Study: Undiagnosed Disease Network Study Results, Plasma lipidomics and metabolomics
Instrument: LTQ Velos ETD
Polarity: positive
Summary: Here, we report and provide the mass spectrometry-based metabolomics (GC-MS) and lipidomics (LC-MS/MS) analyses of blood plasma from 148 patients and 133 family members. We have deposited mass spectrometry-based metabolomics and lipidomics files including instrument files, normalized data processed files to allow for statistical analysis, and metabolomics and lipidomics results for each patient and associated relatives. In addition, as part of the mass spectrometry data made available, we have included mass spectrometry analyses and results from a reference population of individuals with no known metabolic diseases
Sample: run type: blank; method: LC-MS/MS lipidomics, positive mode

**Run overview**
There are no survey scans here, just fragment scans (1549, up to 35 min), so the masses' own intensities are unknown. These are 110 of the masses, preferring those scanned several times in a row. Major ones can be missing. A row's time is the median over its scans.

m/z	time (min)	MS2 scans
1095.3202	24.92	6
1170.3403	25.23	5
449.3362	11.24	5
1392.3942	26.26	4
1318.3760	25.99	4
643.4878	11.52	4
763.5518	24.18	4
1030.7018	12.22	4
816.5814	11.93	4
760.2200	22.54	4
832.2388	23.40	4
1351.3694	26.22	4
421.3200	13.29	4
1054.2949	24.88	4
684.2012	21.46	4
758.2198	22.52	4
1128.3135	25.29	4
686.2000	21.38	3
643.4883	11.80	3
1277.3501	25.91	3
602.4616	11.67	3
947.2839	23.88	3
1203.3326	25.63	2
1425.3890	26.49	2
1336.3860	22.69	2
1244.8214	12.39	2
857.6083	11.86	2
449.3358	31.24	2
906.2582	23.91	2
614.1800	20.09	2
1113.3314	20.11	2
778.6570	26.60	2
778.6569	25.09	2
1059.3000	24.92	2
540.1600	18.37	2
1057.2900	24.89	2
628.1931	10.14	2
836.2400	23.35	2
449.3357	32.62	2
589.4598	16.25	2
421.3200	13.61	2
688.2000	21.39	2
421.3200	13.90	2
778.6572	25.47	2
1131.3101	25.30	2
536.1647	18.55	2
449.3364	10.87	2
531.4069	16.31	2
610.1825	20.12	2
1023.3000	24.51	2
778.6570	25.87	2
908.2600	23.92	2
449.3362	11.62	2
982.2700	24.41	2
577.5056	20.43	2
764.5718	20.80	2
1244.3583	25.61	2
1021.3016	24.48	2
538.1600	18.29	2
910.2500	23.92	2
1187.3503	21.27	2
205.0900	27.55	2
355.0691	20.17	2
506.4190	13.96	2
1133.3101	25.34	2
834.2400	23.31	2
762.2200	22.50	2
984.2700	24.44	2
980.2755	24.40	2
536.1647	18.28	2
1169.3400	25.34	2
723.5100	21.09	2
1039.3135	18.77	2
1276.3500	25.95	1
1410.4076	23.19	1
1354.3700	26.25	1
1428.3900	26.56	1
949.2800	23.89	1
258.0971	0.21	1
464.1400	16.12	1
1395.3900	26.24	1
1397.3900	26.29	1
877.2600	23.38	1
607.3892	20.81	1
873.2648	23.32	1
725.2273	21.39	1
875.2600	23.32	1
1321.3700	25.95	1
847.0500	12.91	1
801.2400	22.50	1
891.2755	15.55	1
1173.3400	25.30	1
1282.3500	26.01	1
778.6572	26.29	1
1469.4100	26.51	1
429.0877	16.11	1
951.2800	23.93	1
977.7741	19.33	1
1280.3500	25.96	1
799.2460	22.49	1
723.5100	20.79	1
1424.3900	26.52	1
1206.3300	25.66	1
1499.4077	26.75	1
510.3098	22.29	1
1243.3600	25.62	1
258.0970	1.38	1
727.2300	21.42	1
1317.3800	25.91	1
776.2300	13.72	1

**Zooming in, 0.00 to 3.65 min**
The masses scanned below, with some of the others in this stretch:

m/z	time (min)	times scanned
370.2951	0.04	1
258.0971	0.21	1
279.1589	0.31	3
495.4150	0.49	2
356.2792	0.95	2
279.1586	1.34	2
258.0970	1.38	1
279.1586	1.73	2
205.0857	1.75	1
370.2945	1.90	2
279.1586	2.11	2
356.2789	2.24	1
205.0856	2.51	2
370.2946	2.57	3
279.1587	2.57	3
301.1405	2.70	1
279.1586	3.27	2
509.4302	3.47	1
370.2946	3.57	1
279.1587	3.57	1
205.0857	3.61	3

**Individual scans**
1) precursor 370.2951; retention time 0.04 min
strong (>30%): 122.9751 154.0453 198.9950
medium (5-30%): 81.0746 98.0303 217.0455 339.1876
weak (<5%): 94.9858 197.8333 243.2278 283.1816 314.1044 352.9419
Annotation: Ion formula probably C21H40NO4+. A better scan would help confirm this. Much of the strong signal is not assigned to this ion.

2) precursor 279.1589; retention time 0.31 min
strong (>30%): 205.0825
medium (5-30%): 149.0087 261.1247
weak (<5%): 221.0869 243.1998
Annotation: The ion is C16H23O4+. A better scan would help confirm this. Much of the strong signal is not assigned to this ion.

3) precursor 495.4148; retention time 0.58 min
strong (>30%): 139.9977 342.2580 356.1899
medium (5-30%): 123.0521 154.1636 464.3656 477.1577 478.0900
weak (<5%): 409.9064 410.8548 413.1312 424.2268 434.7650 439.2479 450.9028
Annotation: Ion formula probably C29H55N2O4+.

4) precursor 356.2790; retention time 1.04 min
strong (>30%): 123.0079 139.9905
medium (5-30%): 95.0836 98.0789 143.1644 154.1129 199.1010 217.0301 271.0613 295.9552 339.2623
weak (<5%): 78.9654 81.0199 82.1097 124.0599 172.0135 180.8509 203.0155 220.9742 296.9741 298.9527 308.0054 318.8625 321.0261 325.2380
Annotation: Ion formula probably C20H38NO4+.

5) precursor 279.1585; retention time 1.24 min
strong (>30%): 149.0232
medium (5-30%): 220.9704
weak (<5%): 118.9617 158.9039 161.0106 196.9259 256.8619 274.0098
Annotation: C16H23O4+; most likely C16H22O4 as [M+H]+. No structure assigned. (p = 0.96). Class: Benzene and substituted derivatives.
Peaks: 149.0232 = C8H5O3+

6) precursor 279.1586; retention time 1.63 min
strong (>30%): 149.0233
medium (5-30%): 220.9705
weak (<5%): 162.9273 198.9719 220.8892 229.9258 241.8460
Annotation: C16H23O4+; most likely C16H22O4 as [M+H]+. No structure assigned. (p = 0.90). Class: Benzene and substituted derivatives.
Peaks: 149.0233 = C8H5O3+

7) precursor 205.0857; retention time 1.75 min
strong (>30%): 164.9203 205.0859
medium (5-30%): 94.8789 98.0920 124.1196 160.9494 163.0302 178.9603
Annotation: Reads as inorganic or metal-containing ion. A better scan would help confirm this. (p = 0.78)

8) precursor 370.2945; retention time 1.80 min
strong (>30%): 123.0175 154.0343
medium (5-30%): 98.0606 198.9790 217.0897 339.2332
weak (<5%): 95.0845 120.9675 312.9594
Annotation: Ion formula probably C21H40NO4+. A better scan would help confirm this. Much of the strong signal is not assigned to this ion.

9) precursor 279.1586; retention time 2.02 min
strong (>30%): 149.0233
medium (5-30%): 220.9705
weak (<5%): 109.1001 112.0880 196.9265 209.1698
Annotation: C16H23O4+; most likely C16H22O4 as [M+H]+. No structure assigned. (p = 0.95). Class: Benzene and substituted derivatives.
Peaks: 149.0233 = C8H5O3+

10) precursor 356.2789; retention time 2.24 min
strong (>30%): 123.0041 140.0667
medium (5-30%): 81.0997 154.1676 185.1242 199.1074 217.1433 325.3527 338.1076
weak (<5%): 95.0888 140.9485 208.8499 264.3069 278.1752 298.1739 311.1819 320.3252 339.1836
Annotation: Ion formula probably C20H38NO4+. Much of the strong signal is not assigned to this ion.

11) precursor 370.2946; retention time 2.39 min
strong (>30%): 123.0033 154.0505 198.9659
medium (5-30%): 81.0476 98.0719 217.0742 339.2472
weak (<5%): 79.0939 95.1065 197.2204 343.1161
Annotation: Ion formula probably C21H40NO4+. A better scan would help confirm this. Much of the strong signal is not assigned to this ion.

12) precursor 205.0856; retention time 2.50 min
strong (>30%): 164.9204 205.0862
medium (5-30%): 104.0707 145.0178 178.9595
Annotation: Reads as inorganic or metal-containing ion. A better scan would help confirm this. (p = 0.78)

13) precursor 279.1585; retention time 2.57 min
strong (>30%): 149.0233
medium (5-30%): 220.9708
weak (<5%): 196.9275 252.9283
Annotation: C16H23O4+; most likely C16H22O4 as [M+H]+. No structure assigned. (p = 0.96). Class: Benzene and substituted derivatives.
Peaks: 149.0233 = C8H5O3+

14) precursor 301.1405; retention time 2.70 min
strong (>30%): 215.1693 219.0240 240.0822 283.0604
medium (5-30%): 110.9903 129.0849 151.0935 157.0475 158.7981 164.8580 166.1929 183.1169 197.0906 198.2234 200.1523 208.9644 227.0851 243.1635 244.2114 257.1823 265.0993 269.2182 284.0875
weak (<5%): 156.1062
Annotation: Ion formula probably C16H22NaO4+. This ion alone may not settle the call. Much of the strong signal is not assigned to this ion.

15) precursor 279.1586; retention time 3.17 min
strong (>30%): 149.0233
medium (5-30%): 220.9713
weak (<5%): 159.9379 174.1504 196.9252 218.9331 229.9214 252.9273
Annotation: C16H23O4+; most likely C16H22O4 as [M+H]+. No structure assigned. (p = 0.76). Class: Benzene and substituted derivatives. A better scan would help confirm this.
Structure candidates for C16H22O4 [M+H]+, most likely first: Dibutyl phthalate, CCCCOC(=O)c1ccccc1C(=O)OCCCC (0.24); Diisobutyl phthalate, CC(C)COC(=O)c1ccccc1C(=O)OCC(C)C (0.06); Octyl hydrogen phthalate, CCCCCCCCOC(=O)c1ccccc1C(=O)O (0.05); not listed (0.65)
Peaks: 149.0233 = C8H5O3+

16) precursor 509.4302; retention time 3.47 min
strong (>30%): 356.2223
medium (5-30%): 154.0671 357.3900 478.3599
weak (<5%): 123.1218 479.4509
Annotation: Ion formula probably C30H57N2O4+. A better scan would help confirm this. Much of the strong signal is not assigned to this ion.

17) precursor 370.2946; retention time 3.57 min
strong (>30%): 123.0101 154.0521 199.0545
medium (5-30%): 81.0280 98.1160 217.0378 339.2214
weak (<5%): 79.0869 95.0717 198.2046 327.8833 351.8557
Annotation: Ion formula probably C21H40NO4+. A better scan would help confirm this. Much of the strong signal is not assigned to this ion.

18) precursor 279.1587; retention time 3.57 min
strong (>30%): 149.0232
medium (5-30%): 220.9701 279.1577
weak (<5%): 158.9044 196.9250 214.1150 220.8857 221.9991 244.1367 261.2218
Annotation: C16H23O4+; most likely C16H22O4 as [M+H]+. No structure assigned. (p = 0.94). Class: Benzene and substituted derivatives.
Peaks: 279.1577 = precursor; 149.0232 = C8H5O3+

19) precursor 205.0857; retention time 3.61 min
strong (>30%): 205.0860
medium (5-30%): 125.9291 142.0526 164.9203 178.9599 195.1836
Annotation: Ion formula probably C12H13O3+. A better scan would help confirm this.

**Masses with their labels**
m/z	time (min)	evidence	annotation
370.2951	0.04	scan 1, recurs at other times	tentatively C21H40NO4+ (the spectrum may be mixed) (perhaps background, or a peak's tail)
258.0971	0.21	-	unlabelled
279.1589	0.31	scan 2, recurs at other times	probably C16H23O4+ (the spectrum may be mixed) (perhaps background, or a peak's tail)
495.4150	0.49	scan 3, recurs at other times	tentatively C29H55N2O4+ (perhaps background, or a peak's tail)
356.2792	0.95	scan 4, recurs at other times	tentatively C20H38NO4+ (perhaps background, or a peak's tail)
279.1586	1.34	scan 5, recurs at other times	probably C16H22O4 [M+H]+ (perhaps background, or a peak's tail)
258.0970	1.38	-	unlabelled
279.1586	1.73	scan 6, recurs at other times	probably C16H22O4 [M+H]+ (perhaps background, or a peak's tail)
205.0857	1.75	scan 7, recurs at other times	probably an inorganic or metal-containing ion (perhaps background, or a peak's tail)
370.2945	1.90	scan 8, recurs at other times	tentatively C21H40NO4+ (the spectrum may be mixed) (perhaps background, or a peak's tail)
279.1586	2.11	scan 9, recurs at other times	probably C16H22O4 [M+H]+ (perhaps background, or a peak's tail)
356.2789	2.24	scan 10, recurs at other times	tentatively C20H38NO4+ (the spectrum may be mixed) (perhaps background, or a peak's tail)
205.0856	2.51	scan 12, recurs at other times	probably an inorganic or metal-containing ion (perhaps background, or a peak's tail)
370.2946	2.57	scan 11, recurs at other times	tentatively C21H40NO4+ (the spectrum may be mixed) (perhaps background, or a peak's tail)
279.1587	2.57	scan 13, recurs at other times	probably C16H22O4 [M+H]+ (perhaps background, or a peak's tail)
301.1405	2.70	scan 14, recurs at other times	tentatively C16H22NaO4+ (the spectrum may be mixed) (perhaps background, or a peak's tail)
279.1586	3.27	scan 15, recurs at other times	probably C16H22O4 [M+H]+ (perhaps background, or a peak's tail)
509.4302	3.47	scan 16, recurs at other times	tentatively C30H57N2O4+ (the spectrum may be mixed) (perhaps background, or a peak's tail)
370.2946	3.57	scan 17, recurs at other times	tentatively C21H40NO4+ (the spectrum may be mixed) (perhaps background, or a peak's tail)
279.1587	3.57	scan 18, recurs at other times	probably C16H22O4 [M+H]+ (perhaps background, or a peak's tail)
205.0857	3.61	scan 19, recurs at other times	tentatively C12H13O3+ (perhaps background, or a peak's tail)